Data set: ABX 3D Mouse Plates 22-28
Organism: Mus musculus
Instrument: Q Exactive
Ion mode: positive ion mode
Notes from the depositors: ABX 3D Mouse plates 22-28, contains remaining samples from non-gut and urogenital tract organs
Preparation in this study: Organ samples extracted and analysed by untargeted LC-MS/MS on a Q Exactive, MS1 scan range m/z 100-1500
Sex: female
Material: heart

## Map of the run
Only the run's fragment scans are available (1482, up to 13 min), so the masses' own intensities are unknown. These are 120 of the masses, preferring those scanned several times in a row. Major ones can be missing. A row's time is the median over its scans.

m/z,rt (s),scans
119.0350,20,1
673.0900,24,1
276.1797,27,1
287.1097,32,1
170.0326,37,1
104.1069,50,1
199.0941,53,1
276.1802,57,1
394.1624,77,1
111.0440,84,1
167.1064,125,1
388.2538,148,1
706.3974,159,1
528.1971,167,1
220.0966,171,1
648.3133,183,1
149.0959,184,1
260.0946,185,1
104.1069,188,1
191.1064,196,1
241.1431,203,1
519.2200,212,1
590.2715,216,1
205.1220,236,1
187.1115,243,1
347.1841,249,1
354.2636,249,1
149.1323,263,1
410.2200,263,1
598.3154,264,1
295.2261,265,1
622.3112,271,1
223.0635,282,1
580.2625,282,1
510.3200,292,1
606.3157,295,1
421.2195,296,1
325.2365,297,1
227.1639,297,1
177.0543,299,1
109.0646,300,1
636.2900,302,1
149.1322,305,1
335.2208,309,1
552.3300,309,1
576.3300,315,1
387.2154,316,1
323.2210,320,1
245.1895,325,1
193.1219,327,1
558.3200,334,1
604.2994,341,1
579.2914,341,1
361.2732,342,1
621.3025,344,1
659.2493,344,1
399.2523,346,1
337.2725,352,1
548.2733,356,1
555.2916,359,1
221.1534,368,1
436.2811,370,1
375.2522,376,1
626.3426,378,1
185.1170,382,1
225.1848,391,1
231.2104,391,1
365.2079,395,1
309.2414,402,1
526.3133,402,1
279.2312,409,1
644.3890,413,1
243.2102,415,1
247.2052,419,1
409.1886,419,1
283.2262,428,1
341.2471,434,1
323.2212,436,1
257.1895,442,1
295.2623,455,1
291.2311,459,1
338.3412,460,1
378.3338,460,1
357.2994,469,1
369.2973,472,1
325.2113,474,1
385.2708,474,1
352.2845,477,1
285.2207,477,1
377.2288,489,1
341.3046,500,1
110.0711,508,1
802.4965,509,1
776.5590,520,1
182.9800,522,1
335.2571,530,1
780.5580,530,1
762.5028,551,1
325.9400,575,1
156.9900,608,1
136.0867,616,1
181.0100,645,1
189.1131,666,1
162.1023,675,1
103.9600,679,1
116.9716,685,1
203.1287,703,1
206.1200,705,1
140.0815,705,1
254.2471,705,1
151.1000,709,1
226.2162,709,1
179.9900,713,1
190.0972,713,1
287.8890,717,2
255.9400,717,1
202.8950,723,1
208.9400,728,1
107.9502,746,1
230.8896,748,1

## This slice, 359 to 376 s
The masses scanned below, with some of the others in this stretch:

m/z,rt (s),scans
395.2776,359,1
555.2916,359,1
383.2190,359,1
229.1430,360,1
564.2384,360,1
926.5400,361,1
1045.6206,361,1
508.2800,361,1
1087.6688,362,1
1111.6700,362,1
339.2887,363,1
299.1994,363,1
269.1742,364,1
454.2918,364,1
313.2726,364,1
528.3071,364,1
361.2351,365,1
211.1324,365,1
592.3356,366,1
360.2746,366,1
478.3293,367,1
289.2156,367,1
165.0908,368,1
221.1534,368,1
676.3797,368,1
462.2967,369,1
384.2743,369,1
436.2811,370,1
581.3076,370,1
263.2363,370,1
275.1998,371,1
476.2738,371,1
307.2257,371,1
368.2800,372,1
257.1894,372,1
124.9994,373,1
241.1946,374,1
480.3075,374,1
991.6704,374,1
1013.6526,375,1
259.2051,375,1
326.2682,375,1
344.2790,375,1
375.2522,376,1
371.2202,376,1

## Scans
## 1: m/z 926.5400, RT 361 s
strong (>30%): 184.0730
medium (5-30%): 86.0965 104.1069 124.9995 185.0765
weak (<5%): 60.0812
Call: Fragments with one fitting formula: 104.1069 C5H14NO+, 86.0965 C5H12N+.

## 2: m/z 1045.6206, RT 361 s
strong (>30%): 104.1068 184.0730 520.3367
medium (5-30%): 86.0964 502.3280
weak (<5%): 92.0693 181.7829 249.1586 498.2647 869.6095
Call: Fragments with one fitting formula: 104.1068 C5H14NO+, 86.0964 C5H12N+. Often a marker: 104.1068 (choline); isomers are possible.

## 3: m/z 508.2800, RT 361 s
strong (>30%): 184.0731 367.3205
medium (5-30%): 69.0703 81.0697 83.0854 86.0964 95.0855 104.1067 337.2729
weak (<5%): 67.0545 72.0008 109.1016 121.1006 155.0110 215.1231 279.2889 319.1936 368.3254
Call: Fragments with one fitting formula: 104.1067 C5H14NO+, 95.0855 C7H11+, 86.0964 C5H12N+, 83.0854 C6H11+, 81.0697 C6H9+, 69.0703 C5H9+.

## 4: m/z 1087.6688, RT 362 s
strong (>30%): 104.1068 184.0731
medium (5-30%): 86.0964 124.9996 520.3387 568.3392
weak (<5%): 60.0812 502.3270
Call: Best ion formula, uncertain: C56H101N2O14P2+.
Peaks:
  184.0731 = C5H15NO4P+
  124.9996 = C2H6O4P+
  104.1068 = C5H14NO+
  86.0964 = C5H12N+
  60.0812 = C3H10N+

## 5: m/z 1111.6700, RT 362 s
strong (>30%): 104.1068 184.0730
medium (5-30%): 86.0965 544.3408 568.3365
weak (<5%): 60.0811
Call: Fragments with one fitting formula: 104.1068 C5H14NO+, 86.0965 C5H12N+. Often a marker: 104.1068 (choline); isomers are possible.

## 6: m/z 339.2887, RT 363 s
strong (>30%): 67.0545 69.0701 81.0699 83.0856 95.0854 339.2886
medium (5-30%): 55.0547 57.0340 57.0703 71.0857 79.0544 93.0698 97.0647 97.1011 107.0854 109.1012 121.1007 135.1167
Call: C21H39O3+; most likely C21H40O4 as [M+H-H2O]+. No structure assigned. Class: Glycerolipids.
Peaks:
  339.2886 = C21H39O3+ (precursor)
  135.1167 = C10H15+
  121.1007 = C9H13+
  109.1012 = C8H13+
  107.0854 = C8H11+
  97.1011 = C7H13+
  97.0647 = C6H9O+
  95.0854 = C7H11+
  93.0698 = C7H9+
  83.0856 = C6H11+
  81.0699 = C6H9+
  79.0544 = C6H7+
  71.0857 = C5H11+
  69.0701 = C5H9+
  67.0545 = C5H7+
  57.0703 = C4H9+
  57.0340 = C3H5O+
  55.0547 = C4H7+

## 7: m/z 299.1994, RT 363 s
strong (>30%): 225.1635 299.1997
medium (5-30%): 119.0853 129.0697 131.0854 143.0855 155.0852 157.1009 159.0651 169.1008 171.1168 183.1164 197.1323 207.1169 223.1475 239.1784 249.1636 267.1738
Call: The ion is C20H27O2+.
Peaks:
  299.1997 = C20H27O2+ (precursor)
  267.1738 = C19H23O+ loss of CH4O
  249.1636 = C19H21+
  239.1784 = C18H23+ loss of C2H4O2
  225.1635 = C17H21+ loss of C3H6O2
  223.1475 = C17H19+ loss of C3H8O2
  197.1323 = C15H17+ loss of C5H10O2
  183.1164 = C14H15+ loss of C6H12O2
  171.1168 = C13H15+ loss of C7H12O2
  169.1008 = C13H13+ loss of C7H14O2
  157.1009 = C12H13+ loss of C8H14O2
  155.0852 = C12H11+ loss of C8H16O2
  143.0855 = C11H11+ loss of C9H16O2
  131.0854 = C10H11+ loss of C10H16O2
  129.0697 = C10H9+ loss of C10H18O2
  119.0853 = C9H11+ loss of C11H16O2

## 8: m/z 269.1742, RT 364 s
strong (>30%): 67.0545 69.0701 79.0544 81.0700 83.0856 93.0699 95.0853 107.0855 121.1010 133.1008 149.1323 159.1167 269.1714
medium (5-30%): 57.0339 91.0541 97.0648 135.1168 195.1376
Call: Candidate ion formulas, none certain: C15H25O4+ 0.89. If C15H25O4+: assigned ions: 195.1376 C12H19O2+, 159.1167 C12H15+, 149.1323 C11H17+, 135.1168 C10H15+, 133.1008 C10H13+, 121.1010 C9H13+, 107.0855 C8H11+, 97.0648 C6H9O+, 95.0853 C7H11+, 93.0699 C7H9+, 91.0541 C7H7+, 83.0856 C6H11+, 81.0700 C6H9+, 79.0544 C6H7+, 69.0701 C5H9+, 67.0545 C5H7+, 57.0339 C3H5O+.

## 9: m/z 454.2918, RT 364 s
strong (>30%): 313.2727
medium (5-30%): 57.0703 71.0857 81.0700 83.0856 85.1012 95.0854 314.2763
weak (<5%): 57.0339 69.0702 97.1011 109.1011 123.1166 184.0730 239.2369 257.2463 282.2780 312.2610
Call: lysophosphatidylethanolamine; LPE 16:0; C21H44NO7P; [M+H]+. Branching and the place of the chain on the backbone are not determined.
Peaks:
  313.2727 = C19H37O3+ loss of C2H8NO4P
  109.1011 = C8H13+
  95.0854 = C7H11+
  85.1012 = C6H13+
  83.0856 = C6H11+
  81.0700 = C6H9+
  71.0857 = C5H11+
  57.0703 = C4H9+
  57.0339 = C3H5O+

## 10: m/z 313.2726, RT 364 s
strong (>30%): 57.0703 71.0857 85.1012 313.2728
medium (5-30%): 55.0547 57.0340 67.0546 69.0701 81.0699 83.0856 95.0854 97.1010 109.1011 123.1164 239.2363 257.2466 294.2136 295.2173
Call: The ion is C19H37O3+. Class: Glycerolipids. Possibly formed in the source.
Peaks:
  313.2728 = C19H37O3+ (precursor)
  257.2466 = C16H33O2+ loss of C3H4O
  239.2363 = C16H31O+ loss of C3H6O2
  123.1164 = C9H15+ loss of C10H22O3
  109.1011 = C8H13+
  97.1010 = C7H13+
  95.0854 = C7H11+
  85.1012 = C6H13+
  83.0856 = C6H11+
  81.0699 = C6H9+
  71.0857 = C5H11+
  69.0701 = C5H9+
  67.0546 = C5H7+
  57.0703 = C4H9+
  57.0340 = C3H5O+
  55.0547 = C4H7+

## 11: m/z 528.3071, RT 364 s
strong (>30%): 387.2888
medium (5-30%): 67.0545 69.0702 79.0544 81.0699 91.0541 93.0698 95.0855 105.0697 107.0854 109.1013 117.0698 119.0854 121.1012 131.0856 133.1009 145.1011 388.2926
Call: Lipid: LPE 22:5 (C27H46NO7P, [M+H]+).
Peaks:
  387.2888 = C25H39O3+ loss of C2H8NO4P
  145.1011 = C11H13+
  133.1009 = C10H13+
  131.0856 = C10H11+
  121.1012 = C9H13+
  119.0854 = C9H11+
  117.0698 = C9H9+
  109.1013 = C8H13+
  107.0854 = C8H11+
  105.0697 = C8H9+
  95.0855 = C7H11+
  93.0698 = C7H9+
  91.0541 = C7H7+
  81.0699 = C6H9+
  79.0544 = C6H7+
  69.0702 = C5H9+
  67.0545 = C5H7+

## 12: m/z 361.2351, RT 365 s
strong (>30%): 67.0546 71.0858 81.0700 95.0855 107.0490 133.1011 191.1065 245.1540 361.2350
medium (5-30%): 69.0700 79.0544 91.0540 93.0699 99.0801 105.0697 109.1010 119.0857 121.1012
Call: The ion is C22H33O4+. This ion alone may not settle the call.
Peaks:
  361.2350 = C22H33O4+ (precursor)
  245.1540 = C16H21O2+ loss of C6H12O2
  191.1065 = C12H15O2+ loss of C10H18O2
  133.1011 = C10H13+
  121.1012 = C9H13+
  119.0857 = C9H11+
  109.1010 = C8H13+
  107.0490 = C7H7O+
  105.0697 = C8H9+
  99.0801 = C6H11O+
  95.0855 = C7H11+
  93.0699 = C7H9+
  91.0540 = C7H7+
  81.0700 = C6H9+
  79.0544 = C6H7+
  71.0858 = C5H11+
  69.0700 = C5H9+
  67.0546 = C5H7+

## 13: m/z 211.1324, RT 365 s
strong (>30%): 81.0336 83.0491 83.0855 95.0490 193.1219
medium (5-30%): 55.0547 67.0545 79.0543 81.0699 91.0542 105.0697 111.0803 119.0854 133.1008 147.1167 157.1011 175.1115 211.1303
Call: The ion is C12H19O3+.
Peaks:
  211.1303 = C12H19O3+ (precursor)
  193.1219 = C12H17O2+ loss of H2O
  175.1115 = C12H15O+ loss of 2 H2O
  157.1011 = C12H13+ loss of 3 H2O
  147.1167 = C11H15+ loss of CH2O2 + H2O
  133.1008 = C10H13+ loss of C2H6O3
  119.0854 = C9H11+ loss of C3H8O3
  111.0803 = C7H11O+ loss of C5H8O2
  105.0697 = C8H9+ loss of C4H10O3
  95.0490 = C6H7O+ loss of C6H12O2
  91.0542 = C7H7+ loss of C5H12O3
  83.0855 = C6H11+ loss of C6H8O3
  83.0491 = C5H7O+ loss of C7H12O2
  81.0699 = C6H9+ loss of C6H10O3
  81.0336 = C5H5O+ loss of C7H14O2
  79.0543 = C6H7+ loss of C6H12O3
  67.0545 = C5H7+ loss of C7H12O3
  55.0547 = C4H7+ loss of C8H12O3
Candidates for C12H18O3 [M+H]+, with the chance of each:
  2-furan-octanoic acid, O=C(O)CCCCCCCc1ccco1: 0.33
  something else: 0.67

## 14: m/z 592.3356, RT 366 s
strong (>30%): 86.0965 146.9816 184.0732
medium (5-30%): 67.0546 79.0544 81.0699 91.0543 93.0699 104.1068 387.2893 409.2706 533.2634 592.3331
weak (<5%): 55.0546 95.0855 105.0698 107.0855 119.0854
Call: Likely the lipid LPC 22:5 (C30H52NO7P, [M+Na]+).
Peaks:
  592.3331 = C30H52NNaO7P+ (precursor)
  533.2634 = C27H43NaO7P+ loss of C3H9N
  387.2893 = C25H39O3+
  146.9816 = C2H5NaO4P+
  105.0698 = C8H9+
  104.1068 = C5H14NO+
  95.0855 = C7H11+
  93.0699 = C7H9+
  91.0543 = C7H7+
  86.0965 = C5H12N+
  81.0699 = C6H9+
  79.0544 = C6H7+
  67.0546 = C5H7+

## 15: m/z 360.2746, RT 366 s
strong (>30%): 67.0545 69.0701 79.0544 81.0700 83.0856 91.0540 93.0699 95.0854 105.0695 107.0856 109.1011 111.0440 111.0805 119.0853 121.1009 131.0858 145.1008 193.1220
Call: C19H38NO5+; most likely C19H34O5 as [M+NH4]+. No structure assigned. A better scan would help confirm this.
Peaks:
  193.1220 = C12H17O2+
  145.1008 = C11H13+
  131.0858 = C10H11+
  121.1009 = C9H13+
  119.0853 = C9H11+
  111.0805 = C7H11O+
  111.0440 = C6H7O2+
  109.1011 = C8H13+
  107.0856 = C8H11+
  105.0695 = C8H9+
  95.0854 = C7H11+
  93.0699 = C7H9+
  91.0540 = C7H7+
  83.0856 = C6H11+
  81.0700 = C6H9+
  79.0544 = C6H7+
  69.0701 = C5H9+
  67.0545 = C5H7+

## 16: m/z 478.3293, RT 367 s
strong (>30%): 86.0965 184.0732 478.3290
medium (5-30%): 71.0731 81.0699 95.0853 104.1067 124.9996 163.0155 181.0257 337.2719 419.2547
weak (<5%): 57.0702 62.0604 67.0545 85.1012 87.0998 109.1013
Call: Likely the lipid LPC 16:0 (C24H50NO7P, [M+H-H2O]+).
Peaks:
  478.3290 = C24H49NO6P+ (precursor)
  419.2547 = C21H40O6P+ loss of C3H9N
  184.0732 = C5H15NO4P+
  181.0257 = C5H10O5P+
  163.0155 = C5H8O4P+
  124.9996 = C2H6O4P+
  104.1067 = C5H14NO+
  95.0853 = C7H11+
  86.0965 = C5H12N+
  85.1012 = C6H13+
  81.0699 = C6H9+
  67.0545 = C5H7+
  62.0604 = C2H8NO+
  57.0702 = C4H9+

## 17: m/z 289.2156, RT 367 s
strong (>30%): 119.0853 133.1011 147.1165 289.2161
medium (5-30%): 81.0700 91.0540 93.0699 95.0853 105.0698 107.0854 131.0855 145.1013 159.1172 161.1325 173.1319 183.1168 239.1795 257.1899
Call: The ion is C19H29O2+.
Peaks:
  289.2161 = C19H29O2+ (precursor)
  257.1899 = C18H25O+ loss of CH4O
  239.1795 = C18H23+
  173.1319 = C13H17+ loss of C6H12O2
  161.1325 = C12H17+ loss of C7H12O2
  159.1172 = C12H15+ loss of C7H14O2
  147.1165 = C11H15+ loss of C8H14O2
  145.1013 = C11H13+ loss of C8H16O2
  133.1011 = C10H13+ loss of C9H16O2
  131.0855 = C10H11+ loss of C9H18O2
  119.0853 = C9H11+ loss of C10H18O2
  107.0854 = C8H11+ loss of C11H18O2
  105.0698 = C8H9+ loss of C11H20O2
  95.0853 = C7H11+ loss of C12H18O2
  93.0699 = C7H9+ loss of C12H20O2
  91.0540 = C7H7+ loss of C12H22O2
  81.0700 = C6H9+

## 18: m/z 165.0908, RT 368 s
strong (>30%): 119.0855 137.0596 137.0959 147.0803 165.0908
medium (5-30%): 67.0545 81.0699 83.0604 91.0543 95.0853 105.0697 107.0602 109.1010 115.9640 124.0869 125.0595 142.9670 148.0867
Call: The ion is C10H13O2+.
Peaks:
  165.0908 = C10H13O2+ (precursor)
  147.0803 = C10H11O+ loss of H2O
  137.0959 = C9H13O+ loss of CO
  137.0596 = C8H9O2+ loss of C2H4
  125.0595 = C7H9O2+ loss of C3H4
  119.0855 = C9H11+ loss of CH2O2
  109.1010 = C8H13+ loss of C2O2
  105.0697 = C8H9+ loss of C2H4O2
  95.0853 = C7H11+ loss of C3H2O2
  91.0543 = C7H7+ loss of C3H6O2
  81.0699 = C6H9+ loss of C4H4O2
  67.0545 = C5H7+ loss of C5H6O2

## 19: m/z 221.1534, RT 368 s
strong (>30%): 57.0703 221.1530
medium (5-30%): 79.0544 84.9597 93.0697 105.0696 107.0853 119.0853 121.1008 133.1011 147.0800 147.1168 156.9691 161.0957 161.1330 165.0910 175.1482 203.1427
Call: The ion is C14H21O2+.
Peaks:
  221.1530 = C14H21O2+ (precursor)
  203.1427 = C14H19O+ loss of H2O
  175.1482 = C13H19+ loss of CH2O2
  165.0910 = C10H13O2+ loss of C4H8
  161.1330 = C12H17+ loss of C2H4O2
  161.0957 = C11H13O+ loss of C3H8O
  147.1168 = C11H15+ loss of C3H6O2
  147.0800 = C10H11O+ loss of C4H10O
  133.1011 = C10H13+ loss of C4H8O2
  121.1008 = C9H13+ loss of C5H8O2
  119.0853 = C9H11+ loss of C5H10O2
  107.0853 = C8H11+ loss of C6H10O2
  105.0696 = C8H9+ loss of C6H12O2
  93.0697 = C7H9+ loss of C7H12O2
  79.0544 = C6H7+ loss of C8H14O2
  57.0703 = C4H9+ loss of C10H12O2

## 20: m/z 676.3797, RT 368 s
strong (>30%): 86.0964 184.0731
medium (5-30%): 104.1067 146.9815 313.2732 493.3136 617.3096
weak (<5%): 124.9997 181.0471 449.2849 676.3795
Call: Fragments with one fitting formula: 104.1067 C5H14NO+, 86.0964 C5H12N+.

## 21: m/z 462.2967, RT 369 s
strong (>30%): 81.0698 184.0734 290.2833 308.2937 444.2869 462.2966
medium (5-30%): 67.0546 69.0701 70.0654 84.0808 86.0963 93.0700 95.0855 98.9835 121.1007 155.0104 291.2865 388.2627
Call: Likely the lipid LPE O-18:3 (C23H44NO6P, [M+H]+).
Peaks:
  462.2966 = C23H45NO6P+ (precursor)
  444.2869 = C23H43NO5P+ loss of H2O
  308.2937 = C20H38NO+ loss of C3H7O5P
  290.2833 = C20H36N+ loss of C3H9O6P
  184.0734 = C5H15NO4P+
  155.0104 = C3H8O5P+
  121.1007 = C9H13+
  98.9835 = H4O4P+
  95.0855 = C7H11+
  93.0700 = C7H9+
  86.0963 = C5H12N+
  84.0808 = C5H10N+
  81.0698 = C6H9+
  70.0654 = C4H8N+
  69.0701 = C5H9+
  67.0546 = C5H7+

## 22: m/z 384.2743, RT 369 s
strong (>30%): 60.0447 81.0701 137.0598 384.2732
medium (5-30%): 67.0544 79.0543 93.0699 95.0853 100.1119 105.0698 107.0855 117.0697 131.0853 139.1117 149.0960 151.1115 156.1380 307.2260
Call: Best ion formula, uncertain: C21H38NO5+. A better scan would help confirm this.
Peaks:
  384.2732 = C21H38NO5+ (precursor)
  307.2260 = C19H31O3+ loss of C2H7NO2
  156.1380 = C9H18NO+
  151.1115 = C10H15O+
  149.0960 = C10H13O+
  139.1117 = C9H15O+
  137.0598 = C8H9O2+
  131.0853 = C10H11+
  117.0697 = C9H9+
  107.0855 = C8H11+
  105.0698 = C8H9+
  100.1119 = C6H14N+
  95.0853 = C7H11+
  93.0699 = C7H9+
  81.0701 = C6H9+
  79.0543 = C6H7+
  67.0544 = C5H7+
  60.0447 = C2H6NO+

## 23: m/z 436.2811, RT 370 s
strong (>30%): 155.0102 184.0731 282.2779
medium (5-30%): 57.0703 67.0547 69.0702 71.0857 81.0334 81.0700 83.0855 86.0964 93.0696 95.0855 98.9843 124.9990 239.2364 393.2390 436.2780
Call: A weak lead: LPE 16:0, C21H44NO7P, [M+H-H2O]+.
Peaks:
  436.2780 = C21H43NO6P+ (precursor)
  393.2390 = C19H38O6P+ loss of C2H5N
  282.2779 = C18H36NO+ loss of C3H7O5P
  239.2364 = C16H31O+ loss of C5H12NO5P
  184.0731 = C5H15NO4P+
  155.0102 = C3H8O5P+
  124.9990 = C2H6O4P+
  98.9843 = H4O4P+
  95.0855 = C7H11+
  93.0696 = C7H9+
  86.0964 = C5H12N+
  83.0855 = C6H11+
  81.0700 = C6H9+
  81.0334 = C5H5O+
  71.0857 = C5H11+
  69.0702 = C5H9+
  67.0547 = C5H7+
  57.0703 = C4H9+

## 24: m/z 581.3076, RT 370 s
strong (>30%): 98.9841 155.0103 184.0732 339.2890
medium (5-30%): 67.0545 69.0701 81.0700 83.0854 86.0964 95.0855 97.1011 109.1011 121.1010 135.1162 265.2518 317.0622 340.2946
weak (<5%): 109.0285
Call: Fragments with one fitting formula: 135.1162 C10H15+, 121.1010 C9H13+, 109.1011 C8H13+, 97.1011 C7H13+, 95.0855 C7H11+, 86.0964 C5H12N+, 83.0854 C6H11+, 81.0700 C6H9+, 69.0701 C5H9+, 67.0545 C5H7+.

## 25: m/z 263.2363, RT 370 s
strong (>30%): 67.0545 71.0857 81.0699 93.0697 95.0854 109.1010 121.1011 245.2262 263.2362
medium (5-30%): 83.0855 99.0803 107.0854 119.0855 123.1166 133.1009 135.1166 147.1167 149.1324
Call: The ion is C18H31O+. Class: Fatty Acyls.
Peaks:
  263.2362 = C18H31O+ (precursor)
  245.2262 = C18H29+ loss of H2O
  149.1324 = C11H17+ loss of C7H14O
  147.1167 = C11H15+ loss of C7H16O
  135.1166 = C10H15+ loss of C8H16O
  133.1009 = C10H13+ loss of C8H18O
  123.1166 = C9H15+ loss of C9H16O
  121.1011 = C9H13+ loss of C9H18O
  119.0855 = C9H11+ loss of C9H20O
  109.1010 = C8H13+ loss of C10H18O
  107.0854 = C8H11+ loss of C10H20O
  99.0803 = C6H11O+ loss of C12H20
  95.0854 = C7H11+ loss of C11H20O
  93.0697 = C7H9+ loss of C11H22O
  83.0855 = C6H11+ loss of C12H20O
  81.0699 = C6H9+ loss of C12H22O
  71.0857 = C5H11+ loss of C13H20O
  67.0545 = C5H7+ loss of C13H24O

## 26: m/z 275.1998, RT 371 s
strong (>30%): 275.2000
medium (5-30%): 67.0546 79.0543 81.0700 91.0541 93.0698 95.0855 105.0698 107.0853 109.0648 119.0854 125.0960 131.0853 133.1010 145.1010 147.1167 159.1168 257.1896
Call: The ion is C18H27O2+. Class: Fatty Acyls.
Peaks:
  275.2000 = C18H27O2+ (precursor)
  257.1896 = C18H25O+ loss of H2O
  159.1168 = C12H15+ loss of C6H12O2
  147.1167 = C11H15+ loss of C7H12O2
  145.1010 = C11H13+ loss of C7H14O2
  133.1010 = C10H13+ loss of C8H14O2
  131.0853 = C10H11+ loss of C8H16O2
  125.0960 = C8H13O+ loss of C10H14O
  119.0854 = C9H11+ loss of C9H16O2
  109.0648 = C7H9O+ loss of C11H18O
  107.0853 = C8H11+ loss of C10H16O2
  105.0698 = C8H9+ loss of C10H18O2
  95.0855 = C7H11+ loss of C11H16O2
  93.0698 = C7H9+ loss of C11H18O2
  91.0541 = C7H7+ loss of C11H20O2
  81.0700 = C6H9+ loss of C12H18O2
  79.0543 = C6H7+ loss of C12H20O2
  67.0546 = C5H7+

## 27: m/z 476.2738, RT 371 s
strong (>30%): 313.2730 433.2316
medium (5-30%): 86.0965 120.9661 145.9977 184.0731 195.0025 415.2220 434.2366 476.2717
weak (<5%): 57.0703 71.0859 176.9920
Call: [M+Na]+ of LPE 16:0, C21H44NO7P; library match, given at the level the spectrum supports. Class: lysophosphatidylethanolamine.
Peaks:
  476.2717 = C21H44NNaO7P+ (precursor)
  433.2316 = C19H39NaO7P+ loss of C2H5N
  415.2220 = C19H37NaO6P+ loss of C2H7NO
  313.2730 = C19H37O3+ loss of C2H7NNaO4P
  195.0025 = C3H9NaO6P+
  176.9920 = C3H7NaO5P+
  145.9977 = C2H6NNaO3P+

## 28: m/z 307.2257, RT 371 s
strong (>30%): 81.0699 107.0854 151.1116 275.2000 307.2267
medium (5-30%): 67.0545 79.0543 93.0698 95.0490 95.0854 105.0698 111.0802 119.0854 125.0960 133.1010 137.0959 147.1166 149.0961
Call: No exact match. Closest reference: FA 18:2;O3 ([M+H-2H2O]+ 293.2111), shifted by +14.0157 (+CH2). Ion formula C19H31O3+. Most simply one more CH2 (methylated form or homolog), position undetermined. The link is tentative.
Peaks:
  307.2267 = C19H31O3+ (precursor)
  275.2000 = C18H27O2+ loss of CH4O
  151.1116 = C10H15O+ loss of C9H16O2
  149.0961 = C10H13O+ loss of C9H18O2
  147.1166 = C11H15+ loss of C8H16O3
  137.0959 = C9H13O+ loss of C10H18O2
  133.1010 = C10H13+ loss of C9H18O3
  125.0960 = C8H13O+ loss of C11H18O2
  119.0854 = C9H11+ loss of C10H20O3
  111.0802 = C7H11O+ loss of C12H20O2
  107.0854 = C8H11+
  105.0698 = C8H9+
  95.0854 = C7H11+
  95.0490 = C6H7O+
  93.0698 = C7H9+
  81.0699 = C6H9+
  79.0543 = C6H7+
  67.0545 = C5H7+

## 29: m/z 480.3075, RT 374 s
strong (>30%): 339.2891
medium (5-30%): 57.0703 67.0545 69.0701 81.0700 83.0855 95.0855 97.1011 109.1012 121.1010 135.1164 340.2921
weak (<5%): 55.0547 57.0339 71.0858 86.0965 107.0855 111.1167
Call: lysophosphatidylethanolamine; LPE 18:1; C23H46NO7P; [M+H]+.
Peaks:
  339.2891 = C21H39O3+ loss of C2H8NO4P
  135.1164 = C10H15+
  121.1010 = C9H13+
  109.1012 = C8H13+
  97.1011 = C7H13+
  95.0855 = C7H11+
  83.0855 = C6H11+
  81.0700 = C6H9+
  69.0701 = C5H9+
  67.0545 = C5H7+
  57.0703 = C4H9+
  57.0339 = C3H5O+

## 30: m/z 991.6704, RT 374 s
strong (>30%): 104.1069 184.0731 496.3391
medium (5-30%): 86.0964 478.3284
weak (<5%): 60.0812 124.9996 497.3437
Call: The ion is C48H101N2O14P2+. Class: Glycerophospholipids.
Peaks:
  496.3391 = C24H51NO7P+
  478.3284 = C24H49NO6P+
  184.0731 = C5H15NO4P+
  104.1069 = C5H14NO+
  86.0964 = C5H12N+
  60.0812 = C3H10N+

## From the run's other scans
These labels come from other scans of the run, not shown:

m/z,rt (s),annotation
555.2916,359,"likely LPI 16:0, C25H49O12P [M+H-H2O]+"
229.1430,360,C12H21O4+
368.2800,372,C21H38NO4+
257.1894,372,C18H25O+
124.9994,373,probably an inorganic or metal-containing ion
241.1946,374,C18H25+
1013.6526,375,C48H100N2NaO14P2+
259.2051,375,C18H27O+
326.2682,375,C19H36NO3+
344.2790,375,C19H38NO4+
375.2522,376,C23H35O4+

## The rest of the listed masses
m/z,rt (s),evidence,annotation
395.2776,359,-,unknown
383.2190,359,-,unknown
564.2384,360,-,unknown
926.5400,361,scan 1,unknown
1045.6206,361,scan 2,unknown
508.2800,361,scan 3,unknown
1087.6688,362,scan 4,tentatively C56H101N2O14P2+
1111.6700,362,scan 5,unknown
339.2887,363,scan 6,probably C21H40O4 [M+H-H2O]+
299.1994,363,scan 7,C20H27O2+
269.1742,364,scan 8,unknown
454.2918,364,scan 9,"LPE 16:0, C21H44NO7P [M+H]+"
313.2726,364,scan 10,C19H37O3+
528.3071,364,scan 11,"LPE 22:5, C27H46NO7P [M+H]+"
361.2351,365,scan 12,probably C22H33O4+
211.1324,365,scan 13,C12H19O3+
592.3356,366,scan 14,"likely LPC 22:5, C30H52NO7P [M+Na]+"
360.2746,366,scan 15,probably C19H34O5 [M+NH4]+
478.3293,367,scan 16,"likely LPC 16:0, C24H50NO7P [M+H-H2O]+"
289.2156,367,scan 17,C19H29O2+
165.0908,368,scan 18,C10H13O2+
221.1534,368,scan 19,C14H21O2+
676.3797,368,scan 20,unknown
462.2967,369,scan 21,"likely LPE O-18:3, C23H44NO6P [M+H]+"
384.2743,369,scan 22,tentatively C21H38NO5+
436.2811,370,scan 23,"tentatively LPE 16:0, C21H44NO7P [M+H-H2O]+"
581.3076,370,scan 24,unknown
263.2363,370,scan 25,C18H31O+
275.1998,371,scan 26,C18H27O2+
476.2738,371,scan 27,"putatively LPE 16:0, C21H44NO7P [M+Na]+"
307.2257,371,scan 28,C19H31O3+
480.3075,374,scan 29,"LPE 18:1, C23H46NO7P [M+H]+"
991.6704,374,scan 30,C48H101N2O14P2+
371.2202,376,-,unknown